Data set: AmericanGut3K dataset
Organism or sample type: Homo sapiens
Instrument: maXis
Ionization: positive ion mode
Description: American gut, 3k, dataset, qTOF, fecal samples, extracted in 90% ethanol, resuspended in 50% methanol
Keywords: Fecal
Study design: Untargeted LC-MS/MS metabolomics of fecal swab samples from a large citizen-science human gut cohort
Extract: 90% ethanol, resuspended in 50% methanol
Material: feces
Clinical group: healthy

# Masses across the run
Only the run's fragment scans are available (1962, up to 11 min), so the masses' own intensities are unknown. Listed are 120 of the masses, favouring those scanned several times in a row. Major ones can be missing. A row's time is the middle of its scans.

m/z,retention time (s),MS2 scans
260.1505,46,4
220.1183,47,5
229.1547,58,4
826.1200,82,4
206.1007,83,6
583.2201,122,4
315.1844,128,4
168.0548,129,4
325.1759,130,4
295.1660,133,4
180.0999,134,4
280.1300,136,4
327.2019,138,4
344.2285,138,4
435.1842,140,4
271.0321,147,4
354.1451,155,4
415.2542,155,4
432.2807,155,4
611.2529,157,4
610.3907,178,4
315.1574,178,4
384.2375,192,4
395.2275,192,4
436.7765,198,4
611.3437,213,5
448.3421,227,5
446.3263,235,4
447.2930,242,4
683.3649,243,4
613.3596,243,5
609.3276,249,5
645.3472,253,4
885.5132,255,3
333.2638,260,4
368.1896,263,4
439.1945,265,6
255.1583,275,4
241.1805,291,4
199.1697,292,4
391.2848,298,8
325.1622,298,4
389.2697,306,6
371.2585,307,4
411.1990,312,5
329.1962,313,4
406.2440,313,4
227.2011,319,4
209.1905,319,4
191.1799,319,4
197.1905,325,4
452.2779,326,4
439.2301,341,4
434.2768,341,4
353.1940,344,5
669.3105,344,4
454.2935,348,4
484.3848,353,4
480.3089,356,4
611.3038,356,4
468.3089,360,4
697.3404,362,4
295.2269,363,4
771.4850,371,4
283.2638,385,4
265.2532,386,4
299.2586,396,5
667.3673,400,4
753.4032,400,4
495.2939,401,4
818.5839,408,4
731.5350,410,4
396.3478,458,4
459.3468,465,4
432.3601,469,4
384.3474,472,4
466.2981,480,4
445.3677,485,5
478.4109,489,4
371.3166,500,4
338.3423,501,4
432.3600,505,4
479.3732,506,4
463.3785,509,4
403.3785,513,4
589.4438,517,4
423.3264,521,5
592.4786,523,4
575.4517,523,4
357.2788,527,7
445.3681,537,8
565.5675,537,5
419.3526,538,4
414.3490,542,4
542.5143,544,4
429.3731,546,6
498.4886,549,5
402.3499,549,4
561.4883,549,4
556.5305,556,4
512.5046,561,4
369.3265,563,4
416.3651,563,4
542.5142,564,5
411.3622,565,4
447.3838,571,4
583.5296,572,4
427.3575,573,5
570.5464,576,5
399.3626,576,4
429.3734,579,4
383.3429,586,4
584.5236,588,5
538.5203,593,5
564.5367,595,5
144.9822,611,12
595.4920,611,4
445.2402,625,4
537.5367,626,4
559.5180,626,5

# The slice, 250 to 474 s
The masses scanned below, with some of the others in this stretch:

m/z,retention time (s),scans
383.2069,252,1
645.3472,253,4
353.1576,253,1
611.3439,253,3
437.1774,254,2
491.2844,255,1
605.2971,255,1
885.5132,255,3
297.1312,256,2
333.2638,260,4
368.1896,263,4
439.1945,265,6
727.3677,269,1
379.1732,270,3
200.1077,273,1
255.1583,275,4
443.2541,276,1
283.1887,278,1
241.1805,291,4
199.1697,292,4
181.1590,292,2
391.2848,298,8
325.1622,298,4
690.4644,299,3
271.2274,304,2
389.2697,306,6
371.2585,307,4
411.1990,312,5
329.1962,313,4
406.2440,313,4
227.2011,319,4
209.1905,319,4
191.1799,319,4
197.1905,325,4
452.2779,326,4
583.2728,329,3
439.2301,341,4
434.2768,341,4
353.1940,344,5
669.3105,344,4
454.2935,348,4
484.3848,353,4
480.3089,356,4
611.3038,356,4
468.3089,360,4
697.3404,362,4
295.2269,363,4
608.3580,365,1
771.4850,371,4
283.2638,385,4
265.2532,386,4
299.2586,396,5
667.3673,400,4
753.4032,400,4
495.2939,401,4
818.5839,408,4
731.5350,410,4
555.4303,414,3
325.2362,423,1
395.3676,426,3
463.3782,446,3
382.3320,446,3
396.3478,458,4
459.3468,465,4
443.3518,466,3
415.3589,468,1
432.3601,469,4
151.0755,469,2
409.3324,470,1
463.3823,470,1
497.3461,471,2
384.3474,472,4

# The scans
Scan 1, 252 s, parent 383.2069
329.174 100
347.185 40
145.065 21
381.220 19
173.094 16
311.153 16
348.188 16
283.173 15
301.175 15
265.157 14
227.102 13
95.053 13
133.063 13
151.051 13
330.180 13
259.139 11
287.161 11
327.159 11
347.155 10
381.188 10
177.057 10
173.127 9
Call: Likely formula C20H30O7 ([M+H]+, ion C20H31O7+).

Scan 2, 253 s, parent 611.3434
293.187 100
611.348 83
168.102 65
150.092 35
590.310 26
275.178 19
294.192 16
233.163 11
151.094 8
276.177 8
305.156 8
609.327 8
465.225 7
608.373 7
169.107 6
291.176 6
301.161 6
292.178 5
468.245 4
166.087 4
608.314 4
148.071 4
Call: Likely formula C33H46N4O7 ([M+H]+, ion C33H47N4O7+). A better scan would help confirm this. Confidence 0.74.
Annotated peaks:
  150.092 = C9H12NO+
  166.087 = C9H12NO2+
  168.102 = C9H14NO2+
  293.187 = C16H25N2O3+
  611.348 = C33H47N4O7+ (precursor)

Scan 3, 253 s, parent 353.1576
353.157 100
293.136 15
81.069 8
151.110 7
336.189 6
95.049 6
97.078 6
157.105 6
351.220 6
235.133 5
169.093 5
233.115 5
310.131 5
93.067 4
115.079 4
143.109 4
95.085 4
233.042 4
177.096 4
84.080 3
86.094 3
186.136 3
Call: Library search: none. No formula scored well. Mass differences fit C2H4O2 to 293.136. By mass alone: 95.085 C7H11+, 95.049 C6H7O+, 84.080 C5H10N+. Possible markers: 84.080 (lysine or pipecolate immonium).

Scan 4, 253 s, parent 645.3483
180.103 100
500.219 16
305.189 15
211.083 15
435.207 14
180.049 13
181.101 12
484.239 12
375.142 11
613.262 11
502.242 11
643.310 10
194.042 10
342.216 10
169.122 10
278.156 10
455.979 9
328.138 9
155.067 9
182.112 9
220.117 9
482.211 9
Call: Ion formula probably C37H49N4O4S+. Confidence 0.68.
Possible structures for C37H48N4O4S [M+H]+ (probability):
  Ibodutant, Cc1ccc2cc(C(=O)NC3(C(=O)NC(Cc4ccccc4)C(=O)NCC4CCN(CC5CCOCC5)CC4)CCCC3)sc2c1 26%
  not listed 74%
Annotated peaks:
  169.122 = C10H17O2+
  211.083 = C8H11N4O3+
  342.216 = C20H28N3O2+
  375.142 = C24H23O2S+
  482.211 = C26H32N3O4S+
  484.239 = C27H36N2O4S+•
  500.219 = C35H32OS+•
  502.242 = C31H36NO3S+

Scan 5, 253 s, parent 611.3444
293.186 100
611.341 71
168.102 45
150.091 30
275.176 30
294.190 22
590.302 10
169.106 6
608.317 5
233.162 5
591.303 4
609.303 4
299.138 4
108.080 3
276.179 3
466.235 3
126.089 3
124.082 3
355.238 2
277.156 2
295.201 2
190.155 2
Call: Likely formula C33H46N4O7 ([M+H]+, ion C33H47N4O7+). A better scan would help confirm this. Confidence 0.79.
Annotated peaks:
  150.091 = C9H12NO+
  168.102 = C9H14NO2+
  275.176 = C16H23N2O2+
  293.186 = C16H25N2O3+
  611.341 = C33H47N4O7+ (precursor)

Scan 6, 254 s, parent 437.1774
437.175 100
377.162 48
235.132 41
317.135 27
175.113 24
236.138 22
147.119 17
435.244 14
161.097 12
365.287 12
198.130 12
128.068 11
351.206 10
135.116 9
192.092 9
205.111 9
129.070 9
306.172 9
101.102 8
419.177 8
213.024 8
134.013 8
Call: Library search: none. No formula scored well. By mass alone: 129.070 C10H9+.

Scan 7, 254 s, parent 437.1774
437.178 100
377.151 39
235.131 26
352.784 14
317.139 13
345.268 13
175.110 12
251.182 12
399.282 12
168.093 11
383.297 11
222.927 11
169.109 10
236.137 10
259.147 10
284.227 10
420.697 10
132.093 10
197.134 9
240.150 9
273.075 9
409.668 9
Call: Ion formula probably C20H30NaO9+. A better scan would help confirm this.

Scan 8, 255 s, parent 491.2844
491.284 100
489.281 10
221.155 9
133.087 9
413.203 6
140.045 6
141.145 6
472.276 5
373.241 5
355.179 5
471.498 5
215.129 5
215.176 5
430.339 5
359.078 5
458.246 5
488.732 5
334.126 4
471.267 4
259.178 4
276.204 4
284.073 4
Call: The ion is C22H44NaO10+. This ion alone may not settle the call.

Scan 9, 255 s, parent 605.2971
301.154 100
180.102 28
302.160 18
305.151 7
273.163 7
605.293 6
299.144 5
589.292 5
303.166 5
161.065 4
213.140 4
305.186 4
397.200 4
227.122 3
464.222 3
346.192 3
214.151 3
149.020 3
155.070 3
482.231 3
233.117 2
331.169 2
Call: Likely formula C33H40N4O7 ([M+H]+, ion C33H41N4O7+). Confidence 0.83.
Annotated peaks:
  180.102 = C10H14NO2+
  213.140 = C14H17N2+
  273.163 = C21H21+
  299.144 = C22H19O+
  301.154 = C17H21N2O3+
  302.160 = C14H24NO6+
  305.151 = C16H21N2O4+
  605.293 = C33H41N4O7+ (precursor)

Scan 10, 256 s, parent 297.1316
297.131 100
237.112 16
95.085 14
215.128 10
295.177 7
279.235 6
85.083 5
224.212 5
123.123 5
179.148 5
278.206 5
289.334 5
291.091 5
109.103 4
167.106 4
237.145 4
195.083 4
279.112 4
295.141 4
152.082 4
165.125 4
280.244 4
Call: Ion formula probably C13H22NaO6+.

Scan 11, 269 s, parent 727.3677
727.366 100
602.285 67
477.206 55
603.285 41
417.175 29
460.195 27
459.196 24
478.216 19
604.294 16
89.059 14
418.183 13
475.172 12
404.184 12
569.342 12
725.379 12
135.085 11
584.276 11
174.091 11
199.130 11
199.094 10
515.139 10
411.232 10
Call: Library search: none. No formula scored well. By mass alone: 89.059 C4H9O2+. Possible markers: 89.059 (polyethylene glycol unit).

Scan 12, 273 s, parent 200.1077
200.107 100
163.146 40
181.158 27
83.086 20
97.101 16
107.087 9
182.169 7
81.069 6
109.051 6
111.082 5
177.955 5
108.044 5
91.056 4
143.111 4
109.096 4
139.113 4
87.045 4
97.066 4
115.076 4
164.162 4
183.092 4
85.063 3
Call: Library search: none. No formula scored well. By mass alone: 81.069 C6H9+.

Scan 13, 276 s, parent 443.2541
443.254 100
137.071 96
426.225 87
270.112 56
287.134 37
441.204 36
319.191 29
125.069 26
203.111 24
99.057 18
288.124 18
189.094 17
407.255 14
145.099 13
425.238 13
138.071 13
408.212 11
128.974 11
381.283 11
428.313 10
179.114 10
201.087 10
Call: Ion formula probably C25H35N2O5+.

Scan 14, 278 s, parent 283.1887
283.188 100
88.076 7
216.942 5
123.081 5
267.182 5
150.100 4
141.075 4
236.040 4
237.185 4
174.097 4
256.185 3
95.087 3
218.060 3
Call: The ion is C14H28NaO4+. This ion alone may not settle the call.

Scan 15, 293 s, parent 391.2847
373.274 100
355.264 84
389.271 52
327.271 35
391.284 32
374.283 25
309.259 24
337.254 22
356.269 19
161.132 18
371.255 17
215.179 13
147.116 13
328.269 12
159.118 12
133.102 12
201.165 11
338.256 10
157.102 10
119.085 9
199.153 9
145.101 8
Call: Tentatively 12-Ketolithocholic acid, CC(CCC(=O)O)C1CCC2C3CCC4CC(O)CCC4(C)C3CC(=O)C12C (C24H38O4, [M+H]+). Confidence 0.57. Class: Steroids and steroid derivatives.
Possible structures for C24H38O4 [M+H]+ (probability):
  12-Ketolithocholic acid, CC(CCC(=O)O)C1CCC2C3CCC4CC(O)CCC4(C)C3CC(=O)C12C 57%
  CC(CCC(=O)O)C1CCC2C3CCC4CCCCC4(C)C3C(=O)C(O)C12C 7%
  3beta-Hydroxy-11-oxo-5beta-cholan-24-oic Acid, CC(CCC(=O)O)C1CCC2C3CCC4CC(O)CCC4(C)C3C(=O)CC12C 4%
  3a,7k-chenodeoxy-cholic-acid, CC(CCC(=O)O)C1CCC2C3C(=O)CC4CC(O)CCC4(C)C3CCC12C 4%
  7beta-Hydroxy-12-oxo-5beta-cholan-24-oic Acid, CC(CCC(=O)O)C1CCC2C3C(O)CC4CCCCC4(C)C3CC(=O)C12C 4%
  not listed 24%
Annotated peaks:
  119.085 = C9H11+
  133.102 = C10H13+
  145.101 = C11H13+
  147.116 = C11H15+
  157.102 = C12H13+
  159.118 = C12H15+
  161.132 = C12H17+
  215.179 = C16H23+
  309.259 = C23H33+
  355.264 = C24H35O2+ (2 H2O lost)
  373.274 = C24H37O3+ (H2O lost)
  374.283 = C24H38O3+•
  391.284 = C24H39O4+ (precursor)

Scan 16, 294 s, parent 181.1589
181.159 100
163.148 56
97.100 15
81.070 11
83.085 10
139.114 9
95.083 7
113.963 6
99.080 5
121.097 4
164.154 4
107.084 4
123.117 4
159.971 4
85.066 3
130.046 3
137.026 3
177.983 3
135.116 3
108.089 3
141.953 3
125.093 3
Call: Likely formula C12H22O2 ([M+H-H2O]+, ion C12H21O+). A better scan would help confirm this. Confidence 0.70.
Annotated peaks:
  81.070 = C6H9+
  83.085 = C6H11+ (C6H10O lost)
  85.066 = C5H9O+ (C7H12 lost)
  99.080 = C6H11O+ (C6H10 lost)
  123.117 = C9H15+ (C3H6O lost)
  163.148 = C12H19+ (H2O lost)
  181.159 = C12H21O+ (precursor)

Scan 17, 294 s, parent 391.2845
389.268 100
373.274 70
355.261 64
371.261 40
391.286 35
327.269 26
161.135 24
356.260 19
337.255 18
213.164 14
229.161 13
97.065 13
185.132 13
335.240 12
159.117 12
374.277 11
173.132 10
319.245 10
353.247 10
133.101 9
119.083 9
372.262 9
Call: The ion is C24H39O4+.

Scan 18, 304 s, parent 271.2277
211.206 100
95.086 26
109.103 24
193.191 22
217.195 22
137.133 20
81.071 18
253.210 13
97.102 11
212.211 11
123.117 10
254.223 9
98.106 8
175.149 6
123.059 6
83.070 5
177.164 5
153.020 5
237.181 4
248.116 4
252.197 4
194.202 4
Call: Ion formula probably C16H31O3+. This ion alone may not settle the call. Confidence 0.71.
Annotated peaks:
  95.086 = C7H11+
  123.117 = C9H15+
  137.133 = C10H17+
  175.149 = C13H19+
  177.164 = C13H21+
  211.206 = C14H27O+ (C2H4O2 lost)
  217.195 = C16H25+ (3 H2O lost)

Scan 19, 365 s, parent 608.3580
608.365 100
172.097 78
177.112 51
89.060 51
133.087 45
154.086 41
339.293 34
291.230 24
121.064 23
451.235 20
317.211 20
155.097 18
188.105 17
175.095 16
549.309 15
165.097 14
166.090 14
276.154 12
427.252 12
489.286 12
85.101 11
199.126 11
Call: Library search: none. No formula scored well. By mass alone: 172.097 C8H14NO3+, 154.086 C8H12NO2+, 133.087 C6H13O3+, 89.060 C4H9O2+, 85.101 C6H13+. Possible markers: 133.087 (polyethylene glycol unit), 89.060 (polyethylene glycol unit).

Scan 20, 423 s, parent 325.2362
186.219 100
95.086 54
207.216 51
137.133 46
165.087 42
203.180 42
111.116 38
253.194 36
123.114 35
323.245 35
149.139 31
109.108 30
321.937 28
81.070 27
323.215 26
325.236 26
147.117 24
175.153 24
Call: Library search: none. No formula scored well. By mass alone: 147.117 C11H15+, 95.086 C7H11+, 81.070 C6H9+.

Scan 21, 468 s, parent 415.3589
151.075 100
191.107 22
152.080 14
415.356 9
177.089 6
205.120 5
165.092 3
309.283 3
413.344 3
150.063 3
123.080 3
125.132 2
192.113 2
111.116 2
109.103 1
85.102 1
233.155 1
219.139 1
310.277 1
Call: Ion formula probably C28H47O2+. A better scan would help confirm this. Confidence 0.81.
Annotated peaks:
  151.075 = C9H11O2+
  191.107 = C12H15O2+
  415.356 = C28H47O2+ (precursor)

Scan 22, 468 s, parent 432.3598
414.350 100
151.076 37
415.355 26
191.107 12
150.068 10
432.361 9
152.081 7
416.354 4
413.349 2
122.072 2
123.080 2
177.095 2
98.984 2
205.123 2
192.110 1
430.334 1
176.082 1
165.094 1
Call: Ion formula probably C26H46N3O2+. A better scan would help confirm this.

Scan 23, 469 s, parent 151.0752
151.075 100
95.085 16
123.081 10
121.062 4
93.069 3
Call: Likely formula C9H10O2 ([M+H]+, ion C9H11O2+). Confidence 0.87.
Possible structures for C9H10O2 [M+H]+ (probability):
  1-ethenylbicyclo[2.2.1]heptane-2,5-dione, C=CC12CC(=O)C(CC1=O)C2 8%
  4,11-dioxatricyclo[6.2.1.02,7]undeca-6,9-diene, C1=CC2OC1C1=CCOCC12 4%
  3,3-dimethyl-6-oxocyclohexa-1,4-diene-1-carbaldehyde, CC1(C)C=CC(=O)C(C=O)=C1 4%
  not listed 84%
Annotated peaks:
  95.085 = C7H11+ (C2O2 lost)
  123.081 = C8H11O+ (CO lost)
  151.075 = C9H11O2+ (precursor)

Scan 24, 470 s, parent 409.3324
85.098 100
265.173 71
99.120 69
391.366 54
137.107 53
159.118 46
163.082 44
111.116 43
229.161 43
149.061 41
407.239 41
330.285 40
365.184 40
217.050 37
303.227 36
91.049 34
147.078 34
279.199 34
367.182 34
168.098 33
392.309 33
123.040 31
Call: Ion formula probably C25H45O4+. A better scan would help confirm this. Some main peaks are unassigned, so the spectrum may be mixed.

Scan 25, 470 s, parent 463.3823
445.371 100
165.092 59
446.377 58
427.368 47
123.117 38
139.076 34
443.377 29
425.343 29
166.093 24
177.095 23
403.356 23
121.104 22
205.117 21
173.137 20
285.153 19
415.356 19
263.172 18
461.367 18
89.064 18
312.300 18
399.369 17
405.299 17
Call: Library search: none. No formula scored well. Mass differences fit H2O to 445.371. By mass alone: 139.076 C8H11O2+, 123.117 C9H15+.

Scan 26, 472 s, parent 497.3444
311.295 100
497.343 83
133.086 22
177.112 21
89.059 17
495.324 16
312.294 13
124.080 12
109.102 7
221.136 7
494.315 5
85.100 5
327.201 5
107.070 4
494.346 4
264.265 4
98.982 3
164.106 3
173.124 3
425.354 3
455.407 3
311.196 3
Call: Ion formula probably C26H50NaO7+. Confidence 0.57.
Annotated peaks:
  109.102 = C8H13+
  311.295 = C20H39O2+
  497.343 = C26H50NaO7+ (precursor)

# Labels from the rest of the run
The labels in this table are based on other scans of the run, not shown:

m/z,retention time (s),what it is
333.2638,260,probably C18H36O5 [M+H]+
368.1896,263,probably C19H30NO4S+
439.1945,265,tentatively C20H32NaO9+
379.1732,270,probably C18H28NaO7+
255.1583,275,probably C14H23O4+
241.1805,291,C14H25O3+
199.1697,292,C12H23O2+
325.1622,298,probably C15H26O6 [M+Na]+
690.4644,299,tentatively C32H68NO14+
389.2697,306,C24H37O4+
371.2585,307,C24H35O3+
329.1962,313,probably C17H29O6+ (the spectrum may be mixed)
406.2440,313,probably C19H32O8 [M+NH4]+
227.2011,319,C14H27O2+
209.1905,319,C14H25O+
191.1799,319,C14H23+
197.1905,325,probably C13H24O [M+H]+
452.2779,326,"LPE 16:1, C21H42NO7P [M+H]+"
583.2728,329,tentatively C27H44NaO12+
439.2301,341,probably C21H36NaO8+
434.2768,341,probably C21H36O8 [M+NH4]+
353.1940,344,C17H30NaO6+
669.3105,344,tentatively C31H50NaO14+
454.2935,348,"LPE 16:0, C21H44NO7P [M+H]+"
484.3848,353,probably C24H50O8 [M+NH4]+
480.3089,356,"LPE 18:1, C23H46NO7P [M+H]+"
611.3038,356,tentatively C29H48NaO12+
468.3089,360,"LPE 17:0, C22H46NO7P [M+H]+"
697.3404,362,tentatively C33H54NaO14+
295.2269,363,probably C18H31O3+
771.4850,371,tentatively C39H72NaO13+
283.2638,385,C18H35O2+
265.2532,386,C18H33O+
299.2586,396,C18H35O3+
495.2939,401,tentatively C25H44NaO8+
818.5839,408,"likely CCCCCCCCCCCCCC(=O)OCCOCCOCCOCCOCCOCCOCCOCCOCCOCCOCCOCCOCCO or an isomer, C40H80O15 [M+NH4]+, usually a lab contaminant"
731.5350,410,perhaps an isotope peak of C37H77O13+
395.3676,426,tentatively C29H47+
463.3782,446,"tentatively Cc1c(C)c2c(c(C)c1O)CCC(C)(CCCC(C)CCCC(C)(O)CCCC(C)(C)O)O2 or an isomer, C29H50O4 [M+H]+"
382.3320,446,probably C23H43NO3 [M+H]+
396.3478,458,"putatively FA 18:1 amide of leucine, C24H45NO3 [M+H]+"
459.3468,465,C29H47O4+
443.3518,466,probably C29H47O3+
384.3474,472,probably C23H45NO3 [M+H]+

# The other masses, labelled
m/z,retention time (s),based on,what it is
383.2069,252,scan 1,probably C20H30O7 [M+H]+
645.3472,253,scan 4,tentatively C37H49N4O4S+
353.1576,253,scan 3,unknown
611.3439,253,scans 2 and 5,probably C33H46N4O7 [M+H]+
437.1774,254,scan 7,tentatively C20H30NaO9+
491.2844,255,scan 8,probably C22H44NaO10+
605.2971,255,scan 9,probably C33H40N4O7 [M+H]+
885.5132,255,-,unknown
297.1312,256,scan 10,tentatively C13H22NaO6+
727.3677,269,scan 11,unknown
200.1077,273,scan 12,unknown
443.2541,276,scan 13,tentatively C25H35N2O5+
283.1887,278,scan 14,probably C14H28NaO4+
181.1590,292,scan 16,probably C12H22O2 [M+H-H2O]+
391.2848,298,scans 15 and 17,"tentatively 12-Ketolithocholic acid, C24H38O4 [M+H]+"
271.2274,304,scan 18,tentatively C16H31O3+
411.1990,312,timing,probably [M+Na]+ of the molecule that gives 406.2440 (C19H32O8)
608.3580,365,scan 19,unknown
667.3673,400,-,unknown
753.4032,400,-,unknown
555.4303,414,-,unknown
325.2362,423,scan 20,unknown
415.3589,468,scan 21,tentatively C28H47O2+
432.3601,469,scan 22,tentatively C26H46N3O2+
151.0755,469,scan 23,probably C9H10O2 [M+H]+
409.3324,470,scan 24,tentatively C25H45O4+ (the spectrum may be mixed)
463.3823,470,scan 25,unknown
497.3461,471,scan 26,tentatively C26H50NaO7+

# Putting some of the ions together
- At 313 s, 2 masses probably come from one molecule, C19H32O8: 406.2440 [M+NH4]+ and 411.1990 [M+Na]+.